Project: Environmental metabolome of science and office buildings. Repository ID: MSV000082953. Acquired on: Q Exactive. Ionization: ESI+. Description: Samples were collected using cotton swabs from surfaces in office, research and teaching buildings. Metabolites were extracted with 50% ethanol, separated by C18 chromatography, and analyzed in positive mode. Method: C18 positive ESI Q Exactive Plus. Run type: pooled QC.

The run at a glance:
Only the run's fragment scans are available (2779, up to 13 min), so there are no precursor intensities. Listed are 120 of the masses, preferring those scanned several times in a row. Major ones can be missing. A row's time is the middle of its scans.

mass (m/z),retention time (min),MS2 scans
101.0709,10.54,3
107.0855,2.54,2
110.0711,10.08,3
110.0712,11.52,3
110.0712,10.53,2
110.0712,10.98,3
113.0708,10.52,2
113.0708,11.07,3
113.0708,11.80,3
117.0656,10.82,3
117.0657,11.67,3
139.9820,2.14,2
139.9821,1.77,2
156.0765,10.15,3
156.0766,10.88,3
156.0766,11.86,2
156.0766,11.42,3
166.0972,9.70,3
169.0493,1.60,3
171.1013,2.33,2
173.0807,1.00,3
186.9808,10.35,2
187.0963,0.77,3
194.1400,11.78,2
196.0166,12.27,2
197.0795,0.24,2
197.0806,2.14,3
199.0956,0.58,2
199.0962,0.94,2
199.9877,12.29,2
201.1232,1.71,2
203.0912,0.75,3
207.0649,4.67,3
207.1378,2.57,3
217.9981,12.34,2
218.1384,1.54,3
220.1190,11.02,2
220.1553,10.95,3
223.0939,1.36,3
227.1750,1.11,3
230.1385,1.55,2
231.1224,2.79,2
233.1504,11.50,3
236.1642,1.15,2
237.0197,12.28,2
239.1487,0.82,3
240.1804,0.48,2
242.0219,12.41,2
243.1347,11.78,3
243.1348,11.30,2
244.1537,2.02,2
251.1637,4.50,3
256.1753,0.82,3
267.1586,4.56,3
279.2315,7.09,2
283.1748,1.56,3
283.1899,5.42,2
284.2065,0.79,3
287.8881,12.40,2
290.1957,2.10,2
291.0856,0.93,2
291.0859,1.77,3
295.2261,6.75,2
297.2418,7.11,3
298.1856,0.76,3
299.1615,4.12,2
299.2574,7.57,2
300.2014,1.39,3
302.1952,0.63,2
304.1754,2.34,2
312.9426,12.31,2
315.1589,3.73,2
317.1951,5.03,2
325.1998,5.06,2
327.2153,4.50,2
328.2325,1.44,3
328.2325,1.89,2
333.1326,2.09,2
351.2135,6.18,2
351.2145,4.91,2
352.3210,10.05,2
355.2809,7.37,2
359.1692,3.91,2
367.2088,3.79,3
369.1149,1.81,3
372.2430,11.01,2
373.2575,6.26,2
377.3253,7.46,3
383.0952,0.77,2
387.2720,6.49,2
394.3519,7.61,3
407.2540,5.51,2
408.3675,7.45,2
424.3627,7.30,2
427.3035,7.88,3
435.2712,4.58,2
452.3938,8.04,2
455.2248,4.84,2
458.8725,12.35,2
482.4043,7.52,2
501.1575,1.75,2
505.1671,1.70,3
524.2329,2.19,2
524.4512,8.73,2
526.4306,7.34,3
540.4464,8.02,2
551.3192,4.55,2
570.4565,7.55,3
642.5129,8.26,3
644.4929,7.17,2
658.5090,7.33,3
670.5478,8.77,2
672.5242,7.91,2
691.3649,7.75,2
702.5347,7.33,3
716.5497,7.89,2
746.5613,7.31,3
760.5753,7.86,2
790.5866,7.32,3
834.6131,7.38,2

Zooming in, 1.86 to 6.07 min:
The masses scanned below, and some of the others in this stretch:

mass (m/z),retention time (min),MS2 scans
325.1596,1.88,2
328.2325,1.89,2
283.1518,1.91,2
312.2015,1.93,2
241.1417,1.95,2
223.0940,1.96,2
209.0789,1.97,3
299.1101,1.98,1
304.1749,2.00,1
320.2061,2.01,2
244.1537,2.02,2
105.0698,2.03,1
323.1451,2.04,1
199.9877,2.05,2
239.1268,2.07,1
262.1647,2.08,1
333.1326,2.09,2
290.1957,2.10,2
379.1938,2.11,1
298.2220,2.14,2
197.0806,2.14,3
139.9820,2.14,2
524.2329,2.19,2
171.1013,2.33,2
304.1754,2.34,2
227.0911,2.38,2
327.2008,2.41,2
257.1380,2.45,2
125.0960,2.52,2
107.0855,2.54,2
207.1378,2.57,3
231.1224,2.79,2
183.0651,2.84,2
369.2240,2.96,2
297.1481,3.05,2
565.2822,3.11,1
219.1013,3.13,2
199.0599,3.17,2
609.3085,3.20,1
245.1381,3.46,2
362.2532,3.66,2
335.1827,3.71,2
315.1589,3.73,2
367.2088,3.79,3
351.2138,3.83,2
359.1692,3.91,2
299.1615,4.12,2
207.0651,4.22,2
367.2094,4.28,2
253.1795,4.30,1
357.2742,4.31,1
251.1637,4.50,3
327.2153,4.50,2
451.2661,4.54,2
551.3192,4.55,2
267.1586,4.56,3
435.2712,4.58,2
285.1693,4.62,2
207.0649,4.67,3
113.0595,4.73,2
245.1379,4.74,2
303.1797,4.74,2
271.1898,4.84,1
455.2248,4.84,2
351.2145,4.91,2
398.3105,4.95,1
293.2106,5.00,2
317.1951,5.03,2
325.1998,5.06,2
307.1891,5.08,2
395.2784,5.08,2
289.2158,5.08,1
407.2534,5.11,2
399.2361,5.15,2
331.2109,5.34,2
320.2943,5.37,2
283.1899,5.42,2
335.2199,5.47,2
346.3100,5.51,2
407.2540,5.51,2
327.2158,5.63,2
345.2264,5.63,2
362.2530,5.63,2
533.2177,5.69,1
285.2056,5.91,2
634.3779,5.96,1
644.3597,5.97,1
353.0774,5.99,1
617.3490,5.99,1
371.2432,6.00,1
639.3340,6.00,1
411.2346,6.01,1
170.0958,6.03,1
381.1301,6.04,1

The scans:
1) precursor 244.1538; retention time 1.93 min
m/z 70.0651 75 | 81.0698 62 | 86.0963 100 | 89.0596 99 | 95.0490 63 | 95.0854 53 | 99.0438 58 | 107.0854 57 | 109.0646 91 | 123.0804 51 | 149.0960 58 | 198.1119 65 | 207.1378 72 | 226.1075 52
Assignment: Ion formula C12H22NO4+; adduct and structure open.
Assigned peaks:
- 198.1119 C10H16NO3+ (C2H6O lost)
- 149.0960 C10H13O+
- 123.0804 C8H11O+ (C4H11NO3 lost)
- 109.0646 C7H9O+ (C5H13NO3 lost)
- 107.0854 C8H11+ (C4H11NO4 lost)
- 99.0438 C5H7O2+ (C7H15NO2 lost)
- 95.0854 C7H11+ (C5H11NO4 lost)
- 95.0490 C6H7O+ (C6H15NO3 lost)
- 89.0596 C4H9O2+ (C8H13NO2 lost)
- 81.0698 C6H9+ (C6H13NO4 lost)

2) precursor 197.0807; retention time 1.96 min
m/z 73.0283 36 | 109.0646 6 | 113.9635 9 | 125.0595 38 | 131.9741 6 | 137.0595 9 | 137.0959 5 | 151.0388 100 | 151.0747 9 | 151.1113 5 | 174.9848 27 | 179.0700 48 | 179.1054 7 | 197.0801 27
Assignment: Ion formula C10H13O4+; adduct and structure open. Class: Organooxygen compounds.
Assigned peaks:
- 197.0801 precursor
- 179.0700 C10H11O3+ (H2O lost)
- 151.0747 C9H11O2+ (CH2O2 lost)
- 151.0388 C8H7O3+ (C2H6O lost)
- 137.0595 C8H9O2+ (C2H4O2 lost)
- 125.0595 C7H9O2+ (C3H4O2 lost)
- 109.0646 C7H9O+ (C3H4O3 lost)
- 73.0283 C3H5O2+ (C7H8O2 lost)

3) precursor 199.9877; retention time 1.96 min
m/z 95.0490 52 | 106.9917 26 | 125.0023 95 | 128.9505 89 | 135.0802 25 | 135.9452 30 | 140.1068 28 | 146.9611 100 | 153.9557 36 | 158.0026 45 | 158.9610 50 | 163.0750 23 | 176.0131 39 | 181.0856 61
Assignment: Reads as iron adduct ion (FeC5H8N2O3+).

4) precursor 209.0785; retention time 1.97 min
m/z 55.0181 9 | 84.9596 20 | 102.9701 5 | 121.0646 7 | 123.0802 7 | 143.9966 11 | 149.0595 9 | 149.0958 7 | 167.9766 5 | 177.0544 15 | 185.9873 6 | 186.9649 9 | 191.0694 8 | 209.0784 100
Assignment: Best ion formula, uncertain: C9H14NaO4+. This ion alone may not settle the call.

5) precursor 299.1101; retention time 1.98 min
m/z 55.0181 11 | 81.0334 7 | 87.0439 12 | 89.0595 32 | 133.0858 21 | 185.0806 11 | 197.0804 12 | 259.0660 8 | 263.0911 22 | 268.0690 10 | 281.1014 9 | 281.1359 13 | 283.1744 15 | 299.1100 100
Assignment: Best ion formula, uncertain: C12H20NaO7+. This ion alone may not settle the call.
Assigned peaks:
- 299.1100 precursor
- 197.0804 C10H13O4+
- 185.0806 C9H13O4+ (C3H7NaO3 lost)
- 133.0858 C6H13O3+ (C6H7NaO4 lost)
- 89.0595 C4H9O2+
- 87.0439 C4H7O2+
- 81.0334 C5H5O+
- 55.0181 C3H3O+

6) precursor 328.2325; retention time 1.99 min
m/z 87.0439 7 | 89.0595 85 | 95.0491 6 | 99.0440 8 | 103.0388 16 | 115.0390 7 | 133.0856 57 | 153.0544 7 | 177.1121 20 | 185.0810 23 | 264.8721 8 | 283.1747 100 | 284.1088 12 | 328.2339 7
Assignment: Tentatively CCOCCOCCOCCOCCOCCOCCO (C14H30O7, [M+NH4]+). Class: Organooxygen compounds.
Ranked candidates for C14H30O7 [M+NH4]+:
- CCOCCOCCOCCOCCOCCOCCO 58%
- something else 42%
Assigned peaks:
- 328.2339 precursor
- 283.1747 C12H27O7+ (C2H7N lost)
- 177.1121 C8H17O4+
- 153.0544 C8H9O3+
- 133.0856 C6H13O3+
- 115.0390 C5H7O3+
- 103.0388 C4H7O3+
- 99.0440 C5H7O2+
- 95.0491 C6H7O+
- 89.0595 C4H9O2+
- 87.0439 C4H7O2+

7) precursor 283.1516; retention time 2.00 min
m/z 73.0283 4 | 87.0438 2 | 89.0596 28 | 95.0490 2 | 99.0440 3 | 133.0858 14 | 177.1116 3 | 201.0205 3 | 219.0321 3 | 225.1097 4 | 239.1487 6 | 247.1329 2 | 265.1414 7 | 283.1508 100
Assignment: Mass differences fit H2O to 265.1414. By mass alone: 133.0858 C6H13O3+, 99.0440 C5H7O2+, 89.0596 C4H9O2+, 87.0438 C4H7O2+, 73.0283 C3H5O2+. Candidate ion formulas, none certain: C13H24NaO5+, score 0.23.

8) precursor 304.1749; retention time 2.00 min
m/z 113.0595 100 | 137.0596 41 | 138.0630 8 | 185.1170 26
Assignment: [M+NH4]+ of C14H22O6, probably C=C(C)C(=O)OCCOCCOCCOC(=O)C(=C)C. Class: Carboxylic acids and derivatives.
Ranked candidates for C14H22O6 [M+NH4]+:
- C=C(C)C(=O)OCCOCCOCCOC(=O)C(=C)C 73%
- something else 27%
Assigned peaks:
- 185.1170 C10H17O3+ (C4H9NO3 lost)
- 137.0596 C8H9O2+
- 113.0595 C6H9O2+ from *CCOC(=O)C(=C)C

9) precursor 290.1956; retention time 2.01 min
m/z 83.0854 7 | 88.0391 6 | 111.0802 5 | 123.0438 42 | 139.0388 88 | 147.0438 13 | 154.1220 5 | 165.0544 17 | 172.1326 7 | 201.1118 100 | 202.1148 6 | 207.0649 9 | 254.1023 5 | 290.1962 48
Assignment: Best ion formula, uncertain: C14H28NO5+. A better scan would help confirm this.
Assigned peaks:
- 290.1962 precursor
- 201.1118 C10H17O4+ (C4H11NO lost)
- 172.1326 C9H18NO2+ (C5H10O3 lost)
- 154.1220 C9H16NO+ (C5H12O4 lost)
- 147.0438 C9H7O2+
- 139.0388 C7H7O3+
- 123.0438 C7H7O2+
- 111.0802 C7H11O+ (C7H17NO4 lost)
- 88.0391 C3H6NO2+
- 83.0854 C6H11+

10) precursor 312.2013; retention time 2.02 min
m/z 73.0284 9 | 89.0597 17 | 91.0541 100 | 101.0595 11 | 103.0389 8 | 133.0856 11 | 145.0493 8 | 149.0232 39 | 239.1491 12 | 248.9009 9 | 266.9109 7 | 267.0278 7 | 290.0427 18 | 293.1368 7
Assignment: Ion C13H30NO7+, likely [M+NH4]+ of C13H26O7; structure open. A better scan would help confirm this.
Assigned peaks:
- 239.1491 C10H23O6+ (C3H7NO lost)
- 145.0493 C6H9O4+
- 133.0856 C6H13O3+ (C7H17NO4 lost)
- 103.0389 C4H7O3+
- 101.0595 C5H9O2+
- 91.0541 C7H7+
- 89.0597 C4H9O2+
- 73.0284 C3H5O2+

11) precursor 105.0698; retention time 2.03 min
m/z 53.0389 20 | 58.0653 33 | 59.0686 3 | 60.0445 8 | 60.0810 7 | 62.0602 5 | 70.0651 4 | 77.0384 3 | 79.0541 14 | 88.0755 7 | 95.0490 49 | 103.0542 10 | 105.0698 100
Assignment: Ion formula C8H9+; adduct and structure open.

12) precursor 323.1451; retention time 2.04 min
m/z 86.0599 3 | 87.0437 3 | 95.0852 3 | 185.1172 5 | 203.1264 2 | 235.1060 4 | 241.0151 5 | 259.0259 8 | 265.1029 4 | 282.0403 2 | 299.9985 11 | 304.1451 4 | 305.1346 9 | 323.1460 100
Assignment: Best ion formula, uncertain: C15H24NaO6+. A better scan would help confirm this.

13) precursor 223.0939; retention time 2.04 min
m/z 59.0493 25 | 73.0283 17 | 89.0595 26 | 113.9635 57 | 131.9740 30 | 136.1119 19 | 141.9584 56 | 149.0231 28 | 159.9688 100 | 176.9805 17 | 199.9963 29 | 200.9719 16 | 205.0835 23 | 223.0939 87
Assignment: Ion formula C10H16NaO4+; adduct and structure open. This ion alone may not settle the call. Some main peaks are unassigned, so the spectrum may be mixed.

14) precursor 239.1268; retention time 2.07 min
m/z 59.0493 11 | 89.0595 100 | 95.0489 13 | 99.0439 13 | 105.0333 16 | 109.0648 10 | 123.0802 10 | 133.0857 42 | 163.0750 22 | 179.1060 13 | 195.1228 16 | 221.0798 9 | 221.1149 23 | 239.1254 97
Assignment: Mass differences fit C2H4O2 to 179.1060. Candidate ion formulas, none certain: C13H19O4+, score 0.82. If right, neutral C13H18O4, [M+H]+. If C13H19O4+: peaks explained: 179.1060 C11H15O2+, 163.0750 C10H11O2+, 133.0857 C6H13O3+, 123.0802 C8H11O+, 109.0648 C7H9O+, 105.0333 C7H5O+, 99.0439 C5H7O2+, 95.0489 C6H7O+, 89.0595 C4H9O2+, 59.0493 C3H7O+.

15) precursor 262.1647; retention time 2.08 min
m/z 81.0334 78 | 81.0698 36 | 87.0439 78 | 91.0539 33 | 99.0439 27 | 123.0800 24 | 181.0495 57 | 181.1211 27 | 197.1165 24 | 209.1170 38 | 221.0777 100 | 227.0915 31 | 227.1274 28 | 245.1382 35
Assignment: Best ion formula, uncertain: C12H24NO5+.
Assigned peaks:
- 245.1382 C12H21O5+ (NH3 lost)
- 227.1274 C12H19O4+ (H2O + NH3 lost)
- 209.1170 C12H17O3+ (2 H2O + NH3 lost)
- 197.1165 C11H17O3+
- 181.1211 C11H17O2+
- 123.0800 C8H11O+
- 99.0439 C5H7O2+ (C7H17NO3 lost)
- 91.0539 C7H7+
- 87.0439 C4H7O2+ (C8H17NO3 lost)
- 81.0698 C6H9+ (C6H15NO5 lost)
- 81.0334 C5H5O+

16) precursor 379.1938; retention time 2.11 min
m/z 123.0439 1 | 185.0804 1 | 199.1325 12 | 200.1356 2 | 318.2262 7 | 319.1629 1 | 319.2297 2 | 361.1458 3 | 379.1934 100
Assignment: Ion formula C15H32NaO9+; adduct and structure open. This ion alone may not settle the call.

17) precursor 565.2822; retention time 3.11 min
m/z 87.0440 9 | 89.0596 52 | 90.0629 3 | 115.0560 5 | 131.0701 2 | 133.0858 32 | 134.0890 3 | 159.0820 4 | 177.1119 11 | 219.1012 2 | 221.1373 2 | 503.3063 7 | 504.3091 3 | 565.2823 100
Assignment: Ion C24H46NaO13+, likely [M+Na]+ of C24H46O13; structure open. This ion alone may not settle the call.
Assigned peaks:
- 565.2823 precursor
- 221.1373 C10H21O5+
- 219.1012 C13H15O3+
- 177.1119 C8H17O4+
- 133.0858 C6H13O3+
- 131.0701 C6H11O3+
- 89.0596 C4H9O2+
- 87.0440 C4H7O2+

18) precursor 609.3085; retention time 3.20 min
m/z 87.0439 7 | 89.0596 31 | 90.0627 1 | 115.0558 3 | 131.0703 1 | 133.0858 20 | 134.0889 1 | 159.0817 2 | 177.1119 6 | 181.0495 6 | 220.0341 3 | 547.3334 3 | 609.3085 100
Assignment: Ion C26H50NaO14+, likely [M+Na]+ of C26H50O14; structure open. This ion alone may not settle the call.
Assigned peaks:
- 609.3085 precursor
- 181.0495 C9H9O4+
- 177.1119 C8H17O4+
- 133.0858 C6H13O3+
- 131.0703 C6H11O3+
- 89.0596 C4H9O2+
- 87.0439 C4H7O2+

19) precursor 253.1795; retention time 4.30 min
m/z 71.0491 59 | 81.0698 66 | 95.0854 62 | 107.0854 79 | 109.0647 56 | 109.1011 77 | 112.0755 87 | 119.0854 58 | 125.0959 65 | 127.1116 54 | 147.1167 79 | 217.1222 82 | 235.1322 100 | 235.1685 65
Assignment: Ion C15H25O3+, likely [M+H]+ of C15H24O3; structure open.
Assigned peaks:
- 235.1685 C15H23O2+ (H2O lost)
- 147.1167 C11H15+ (C4H10O3 lost)
- 127.1116 C8H15O+ (C7H10O2 lost)
- 125.0959 C8H13O+ (C7H12O2 lost)
- 119.0854 C9H11+ (C6H14O3 lost)
- 109.1011 C8H13+ (C7H12O3 lost)
- 109.0647 C7H9O+ (C8H16O2 lost)
- 107.0854 C8H11+ (C7H14O3 lost)
- 95.0854 C7H11+ (C8H14O3 lost)
- 81.0698 C6H9+ (C9H16O3 lost)
- 71.0491 C4H7O+ (C11H18O2 lost)

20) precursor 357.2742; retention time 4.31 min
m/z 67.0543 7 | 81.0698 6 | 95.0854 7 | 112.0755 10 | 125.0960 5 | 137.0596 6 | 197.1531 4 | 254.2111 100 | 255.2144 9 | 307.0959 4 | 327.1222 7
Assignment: Best ion formula, uncertain: C19H37N2O4+.
Ranked candidates for C19H36N2O4 [M+H]+:
- CCCCCCCC(=O)CCCC(=O)NCCC[N+](C)(C)CC(=O)[O-] (in silico) 11%
- something else 89%
Assigned peaks:
- 254.2111 C15H28NO2+ (C4H9NO2 lost)
- 197.1531 C12H21O2+ (C7H16N2O2 lost)
- 137.0596 C8H9O2+
- 125.0960 C8H13O+
- 112.0755 C6H10NO+
- 95.0854 C7H11+
- 81.0698 C6H9+
- 67.0543 C5H7+

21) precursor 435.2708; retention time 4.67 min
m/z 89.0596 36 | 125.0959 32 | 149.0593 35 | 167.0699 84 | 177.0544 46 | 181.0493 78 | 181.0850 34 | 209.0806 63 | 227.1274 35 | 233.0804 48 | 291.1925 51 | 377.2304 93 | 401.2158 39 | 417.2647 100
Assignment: By mass alone: 125.0959 C8H13O+, 89.0596 C4H9O2+.

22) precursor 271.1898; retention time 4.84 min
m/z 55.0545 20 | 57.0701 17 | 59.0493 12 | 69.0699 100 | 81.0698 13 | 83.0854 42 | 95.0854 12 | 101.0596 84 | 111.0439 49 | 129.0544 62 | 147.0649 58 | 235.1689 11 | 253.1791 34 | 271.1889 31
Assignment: Ion formula C15H27O4+; adduct and structure open.
Ranked candidates for C15H26O4 [M+H]+:
- 6-[(Z)-non-3-enoxy]-6-oxohexanoic acid, CCCCCC=CCCOC(=O)CCCCC(=O)O 23%
- 1,8-dioxacycloheptadecane-2,7-dione, O=C1CCCCC(=O)OCCCCCCCCCO1 7%
- something else 70%
Assigned peaks:
- 271.1889 precursor
- 253.1791 C15H25O3+ (H2O lost)
- 235.1689 C15H23O2+ (2 H2O lost)
- 147.0649 C6H11O4+ (C9H16 lost)
- 129.0544 C6H9O3+ (C9H18O lost)
- 111.0439 C6H7O2+ (C9H20O2 lost)
- 101.0596 C5H9O2+ (C10H18O2 lost)
- 95.0854 C7H11+ (C8H16O4 lost)
- 83.0854 C6H11+ (C9H16O4 lost)
- 81.0698 C6H9+ (C9H18O4 lost)
- 69.0699 C5H9+
- 59.0493 C3H7O+
- 57.0701 C4H9+
- 55.0545 C4H7+

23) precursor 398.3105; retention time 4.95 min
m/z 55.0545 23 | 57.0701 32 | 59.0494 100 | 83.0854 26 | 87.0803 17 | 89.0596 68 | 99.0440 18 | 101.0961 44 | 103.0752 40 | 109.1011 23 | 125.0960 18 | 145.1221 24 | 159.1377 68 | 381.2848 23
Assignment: Ion C19H44NO7+, likely [M+NH4]+ of C19H40O7; structure open.
Ranked candidates for C19H40O7 [M+NH4]+:
- CCCCOCCOCCOCCOCCOCCOCCOCCC 29%
- CCCCOCCOCCOCCOCCOCCOCCOC(C)C 7%
- something else 64%
Assigned peaks:
- 381.2848 C19H41O7+ (NH3 lost)
- 159.1377 C9H19O2+
- 145.1221 C8H17O2+
- 125.0960 C8H13O+
- 109.1011 C8H13+
- 103.0752 C5H11O2+
- 101.0961 C6H13O+
- 99.0440 C5H7O2+
- 89.0596 C4H9O2+
- 87.0803 C5H11O+
- 83.0854 C6H11+
- 59.0494 C3H7O+
- 57.0701 C4H9+
- 55.0545 C4H7+

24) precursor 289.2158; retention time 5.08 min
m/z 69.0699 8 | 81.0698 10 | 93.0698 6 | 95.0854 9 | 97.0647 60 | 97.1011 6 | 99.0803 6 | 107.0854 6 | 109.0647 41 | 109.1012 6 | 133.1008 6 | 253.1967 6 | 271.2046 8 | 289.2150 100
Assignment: Ion C19H29O2+, likely [M+H]+ of C19H28O2; structure open.
Ranked candidates for C19H28O2 [M+H]+:
- Testosterone, CC12CCC(=O)C=C1CCC1C2CCC2(C)C(O)CCC12 28%
- Benorterone, CC12CCC(=O)C=C1CC1C2CCC2(C)C1CCC2(C)O 7%
- CC12CC(=O)C=C1CCC1C2CCC2(C)C1CCC2(C)O 4%
- CC12CCCC1C1C(O)CC3=CC(=O)CCC3(C)C1CC2 4%
- something else 57%
Assigned peaks:
- 289.2150 precursor
- 271.2046 C19H27O+ (H2O lost)
- 133.1008 C10H13+ (C9H16O2 lost)
- 109.1012 C8H13+ (C11H16O2 lost)
- 109.0647 C7H9O+ (C12H20O lost)
- 107.0854 C8H11+ (C11H18O2 lost)
- 99.0803 C6H11O+ (C13H18O lost)
- 97.1011 C7H13+ (C12H16O2 lost)
- 97.0647 C6H9O+ (C13H20O lost)
- 95.0854 C7H11+ (C12H18O2 lost)
- 93.0698 C7H9+ (C12H20O2 lost)
- 81.0698 C6H9+
- 69.0699 C5H9+

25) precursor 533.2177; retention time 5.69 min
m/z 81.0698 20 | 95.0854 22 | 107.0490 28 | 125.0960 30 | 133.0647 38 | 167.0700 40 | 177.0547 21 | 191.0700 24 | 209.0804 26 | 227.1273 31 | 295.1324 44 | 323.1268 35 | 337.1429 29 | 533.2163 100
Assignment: By mass alone: 125.0960 C8H13O+, 107.0490 C7H7O+, 95.0854 C7H11+, 81.0698 C6H9+. Candidate ion formulas, none certain: C32H29N4O4+, score 0.29; C31H33O8+, score 0.08.

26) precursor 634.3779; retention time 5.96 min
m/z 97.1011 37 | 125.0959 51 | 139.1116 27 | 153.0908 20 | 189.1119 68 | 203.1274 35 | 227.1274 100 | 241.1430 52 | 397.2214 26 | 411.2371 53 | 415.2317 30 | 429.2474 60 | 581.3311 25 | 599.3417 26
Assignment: Best ion formula, uncertain: C31H56NO12+.
Assigned peaks:
- 599.3417 C31H51O11+ (H2O + NH3 lost)
- 581.3311 C31H49O10+ (2 H2O + NH3 lost)
- 429.2474 C22H37O8+
- 415.2317 C21H35O8+
- 411.2371 C22H35O7+
- 397.2214 C21H33O7+
- 241.1430 C13H21O4+
- 227.1274 C12H19O4+
- 203.1274 C10H19O4+
- 189.1119 C9H17O4+
- 153.0908 C9H13O2+
- 139.1116 C9H15O+
- 125.0959 C8H13O+
- 97.1011 C7H13+

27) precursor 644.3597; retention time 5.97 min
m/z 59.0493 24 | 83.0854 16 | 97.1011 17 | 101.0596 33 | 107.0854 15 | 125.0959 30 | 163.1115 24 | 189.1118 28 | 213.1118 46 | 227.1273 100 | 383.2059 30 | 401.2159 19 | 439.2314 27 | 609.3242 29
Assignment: Mass differences fit H2O + NH3 to 609.3242. By mass alone: 163.1115 C11H15O+, 125.0959 C8H13O+, 107.0854 C8H11+, 101.0596 C5H9O2+, 97.1011 C7H13+, 83.0854 C6H11+, 59.0493 C3H7O+.

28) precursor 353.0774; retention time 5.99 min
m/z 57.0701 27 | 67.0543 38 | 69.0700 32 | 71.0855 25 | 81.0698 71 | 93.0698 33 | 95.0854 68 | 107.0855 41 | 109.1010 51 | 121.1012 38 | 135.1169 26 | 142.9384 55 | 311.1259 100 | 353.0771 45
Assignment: Best ion formula, uncertain: C18H18KO5+. A better scan would help confirm this.
Assigned peaks:
- 353.0771 precursor
- 142.9384 C2KO5+
- 135.1169 C10H15+
- 121.1012 C9H13+
- 109.1010 C8H13+
- 107.0855 C8H11+
- 95.0854 C7H11+
- 93.0698 C7H9+
- 81.0698 C6H9+
- 71.0855 C5H11+
- 69.0700 C5H9+
- 67.0543 C5H7+
- 57.0701 C4H9+

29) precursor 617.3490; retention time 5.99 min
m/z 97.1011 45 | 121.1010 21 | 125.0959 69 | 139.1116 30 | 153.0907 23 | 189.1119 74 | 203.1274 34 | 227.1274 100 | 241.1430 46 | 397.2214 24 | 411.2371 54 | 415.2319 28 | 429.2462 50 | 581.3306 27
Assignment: Best ion formula, uncertain: C31H53O12+.
Assigned peaks:
- 581.3306 C31H49O10+ (2 H2O lost)
- 415.2319 C21H35O8+
- 411.2371 C22H35O7+
- 397.2214 C21H33O7+
- 241.1430 C13H21O4+
- 227.1274 C12H19O4+
- 203.1274 C10H19O4+
- 189.1119 C9H17O4+
- 153.0907 C9H13O2+
- 139.1116 C9H15O+
- 125.0959 C8H13O+
- 121.1010 C9H13+
- 97.1011 C7H13+

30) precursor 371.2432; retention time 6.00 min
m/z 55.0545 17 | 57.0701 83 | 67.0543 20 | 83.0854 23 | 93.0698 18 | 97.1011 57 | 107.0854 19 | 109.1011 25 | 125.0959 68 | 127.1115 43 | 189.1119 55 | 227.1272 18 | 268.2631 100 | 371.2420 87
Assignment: Best ion formula, uncertain: C20H35O6+.
Assigned peaks:
- 371.2420 precursor
- 227.1272 C12H19O4+ (C8H16O2 lost)
- 189.1119 C9H17O4+ (C11H18O2 lost)
- 127.1115 C8H15O+
- 125.0959 C8H13O+
- 109.1011 C8H13+
- 107.0854 C8H11+
- 97.1011 C7H13+
- 93.0698 C7H9+
- 83.0854 C6H11+
- 67.0543 C5H7+
- 57.0701 C4H9+
- 55.0545 C4H7+

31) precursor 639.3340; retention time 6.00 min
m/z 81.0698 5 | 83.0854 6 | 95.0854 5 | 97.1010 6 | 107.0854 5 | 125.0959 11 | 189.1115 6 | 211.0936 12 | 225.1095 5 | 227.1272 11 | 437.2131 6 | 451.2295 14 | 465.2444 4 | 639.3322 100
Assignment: Best ion formula, uncertain: C31H52NaO12+.
Assigned peaks:
- 639.3322 precursor
- 465.2444 C23H38NaO8+ (C8H14O4 lost)
- 451.2295 C22H36NaO8+ (C9H16O4 lost)
- 437.2131 C21H34NaO8+
- 227.1272 C12H19O4+
- 225.1095 C10H18NaO4+
- 211.0936 C9H16NaO4+
- 189.1115 C9H17O4+
- 125.0959 C8H13O+
- 107.0854 C8H11+
- 97.1010 C7H13+
- 95.0854 C7H11+
- 83.0854 C6H11+
- 81.0698 C6H9+

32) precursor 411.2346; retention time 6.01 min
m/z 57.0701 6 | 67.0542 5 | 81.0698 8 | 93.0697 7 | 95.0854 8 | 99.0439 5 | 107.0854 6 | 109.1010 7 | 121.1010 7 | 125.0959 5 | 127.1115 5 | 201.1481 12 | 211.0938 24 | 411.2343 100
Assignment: Best ion formula, uncertain: C20H36NaO7+.
Assigned peaks:
- 411.2343 precursor
- 211.0938 C9H16NaO4+
- 201.1481 C11H21O3+
- 127.1115 C8H15O+
- 125.0959 C8H13O+
- 121.1010 C9H13+
- 109.1010 C8H13+
- 107.0854 C8H11+
- 99.0439 C5H7O2+
- 95.0854 C7H11+
- 93.0697 C7H9+
- 81.0698 C6H9+
- 67.0542 C5H7+
- 57.0701 C4H9+

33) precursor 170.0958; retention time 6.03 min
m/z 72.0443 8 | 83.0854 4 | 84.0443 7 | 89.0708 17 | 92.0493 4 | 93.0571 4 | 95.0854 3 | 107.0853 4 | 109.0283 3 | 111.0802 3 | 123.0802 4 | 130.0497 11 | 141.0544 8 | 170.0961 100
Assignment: Ion formula C12H12N+; adduct and structure open.

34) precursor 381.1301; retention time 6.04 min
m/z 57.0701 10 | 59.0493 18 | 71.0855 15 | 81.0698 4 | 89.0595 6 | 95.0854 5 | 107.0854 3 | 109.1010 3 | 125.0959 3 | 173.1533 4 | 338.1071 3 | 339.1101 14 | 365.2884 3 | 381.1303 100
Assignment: Tentatively Triethylene glycol dibenzoate, O=C(OCCOCCOCCOC(=O)c1ccccc1)c1ccccc1 (C20H22O6, [M+Na]+). Class: Benzene and substituted derivatives. This ion alone may not settle the call.
Assigned peaks:
- 381.1303 precursor
- 125.0959 C8H13O+
- 109.1010 C8H13+
- 107.0854 C8H11+
- 95.0854 C7H11+
- 89.0595 C4H9O2+
- 81.0698 C6H9+
- 71.0855 C5H11+
- 59.0493 C3H7O+
- 57.0701 C4H9+

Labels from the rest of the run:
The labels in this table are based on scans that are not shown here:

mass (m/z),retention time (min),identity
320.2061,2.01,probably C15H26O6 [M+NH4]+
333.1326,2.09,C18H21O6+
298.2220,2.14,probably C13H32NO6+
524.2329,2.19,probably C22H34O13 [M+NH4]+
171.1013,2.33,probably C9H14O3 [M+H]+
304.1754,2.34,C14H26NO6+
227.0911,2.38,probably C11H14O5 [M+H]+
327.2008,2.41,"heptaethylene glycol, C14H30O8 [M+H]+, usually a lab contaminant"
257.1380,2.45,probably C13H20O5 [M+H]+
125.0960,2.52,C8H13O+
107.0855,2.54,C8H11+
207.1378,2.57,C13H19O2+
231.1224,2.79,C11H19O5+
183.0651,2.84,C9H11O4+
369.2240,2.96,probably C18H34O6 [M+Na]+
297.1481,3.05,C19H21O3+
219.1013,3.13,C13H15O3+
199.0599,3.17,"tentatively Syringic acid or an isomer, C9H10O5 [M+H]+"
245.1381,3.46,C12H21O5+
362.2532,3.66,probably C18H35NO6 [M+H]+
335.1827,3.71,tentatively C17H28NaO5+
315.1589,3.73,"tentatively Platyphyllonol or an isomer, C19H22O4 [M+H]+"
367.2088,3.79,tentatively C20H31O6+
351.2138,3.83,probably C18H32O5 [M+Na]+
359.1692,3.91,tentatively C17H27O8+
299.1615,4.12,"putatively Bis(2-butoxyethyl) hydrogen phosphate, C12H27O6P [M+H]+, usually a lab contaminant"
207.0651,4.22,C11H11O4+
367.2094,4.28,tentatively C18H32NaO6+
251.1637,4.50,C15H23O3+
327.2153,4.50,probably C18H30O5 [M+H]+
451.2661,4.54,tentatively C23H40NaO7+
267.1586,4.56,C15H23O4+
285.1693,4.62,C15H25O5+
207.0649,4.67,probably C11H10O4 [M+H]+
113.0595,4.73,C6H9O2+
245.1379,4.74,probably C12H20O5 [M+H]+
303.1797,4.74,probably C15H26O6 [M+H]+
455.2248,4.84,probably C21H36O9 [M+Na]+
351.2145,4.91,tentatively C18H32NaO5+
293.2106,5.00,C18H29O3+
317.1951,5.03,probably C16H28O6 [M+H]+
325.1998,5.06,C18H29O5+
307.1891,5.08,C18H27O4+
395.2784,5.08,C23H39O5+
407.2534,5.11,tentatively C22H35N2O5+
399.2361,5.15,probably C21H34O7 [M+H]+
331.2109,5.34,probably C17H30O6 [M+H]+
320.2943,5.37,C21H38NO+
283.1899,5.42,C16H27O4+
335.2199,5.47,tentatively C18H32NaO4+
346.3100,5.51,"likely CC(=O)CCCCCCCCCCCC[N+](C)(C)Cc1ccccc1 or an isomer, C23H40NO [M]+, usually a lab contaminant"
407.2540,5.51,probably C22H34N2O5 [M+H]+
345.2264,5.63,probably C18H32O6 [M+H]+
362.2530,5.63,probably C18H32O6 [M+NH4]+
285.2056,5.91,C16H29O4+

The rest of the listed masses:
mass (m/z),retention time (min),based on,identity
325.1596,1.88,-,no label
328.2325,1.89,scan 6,"tentatively CCOCCOCCOCCOCCOCCOCCO, C14H30O7 [M+NH4]+, usually a lab contaminant"
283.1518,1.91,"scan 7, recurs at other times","no label (perhaps background, or a peak's tail)"
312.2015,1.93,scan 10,probably C13H26O7 [M+NH4]+
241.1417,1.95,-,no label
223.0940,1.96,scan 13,probably C10H16NaO4+ (the spectrum may be mixed)
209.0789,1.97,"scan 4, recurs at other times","tentatively C9H14NaO4+ (perhaps background, or a peak's tail)"
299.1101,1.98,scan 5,tentatively C12H20NaO7+
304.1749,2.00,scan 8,"likely C=C(C)C(=O)OCCOCCOCCOC(=O)C(=C)C, C14H22O6 [M+NH4]+, usually a lab contaminant"
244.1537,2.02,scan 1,C12H22NO4+
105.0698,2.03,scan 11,probably C8H9+
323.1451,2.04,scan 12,tentatively C15H24NaO6+
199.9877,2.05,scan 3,probably an iron adduct ion
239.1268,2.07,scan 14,no label
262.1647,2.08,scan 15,tentatively C12H24NO5+
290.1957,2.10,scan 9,tentatively C14H28NO5+
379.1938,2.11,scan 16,probably C15H32NaO9+
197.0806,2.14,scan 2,C10H13O4+
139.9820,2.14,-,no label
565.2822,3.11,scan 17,probably C24H46O13 [M+Na]+
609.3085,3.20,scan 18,probably C26H50O14 [M+Na]+
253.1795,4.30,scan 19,probably C15H24O3 [M+H]+
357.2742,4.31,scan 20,tentatively C19H37N2O4+
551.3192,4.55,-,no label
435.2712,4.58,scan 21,no label
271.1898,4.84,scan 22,C15H27O4+
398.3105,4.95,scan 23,probably C19H40O7 [M+NH4]+
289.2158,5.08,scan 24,probably C19H28O2 [M+H]+
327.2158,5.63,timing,probably [M+H-H2O]+ of the molecule that gives 345.2264 (C18H32O6)
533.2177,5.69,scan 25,no label
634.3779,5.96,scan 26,tentatively C31H56NO12+
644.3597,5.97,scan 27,no label
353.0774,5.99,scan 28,tentatively C18H18KO5+
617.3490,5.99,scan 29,tentatively C31H53O12+
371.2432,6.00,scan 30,tentatively C20H35O6+
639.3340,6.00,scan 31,tentatively C31H52NaO12+
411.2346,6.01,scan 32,tentatively C20H36NaO7+
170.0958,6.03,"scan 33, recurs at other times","probably C12H12N+ (perhaps background, or a peak's tail)"
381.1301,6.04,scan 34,"tentatively Triethylene glycol dibenzoate, C20H22O6 [M+Na]+, usually a lab contaminant"

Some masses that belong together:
- At 5.63 min, 2 masses probably come from one molecule, C18H32O6: 345.2264 [M+H]+ and 327.2158 [M+H-H2O]+.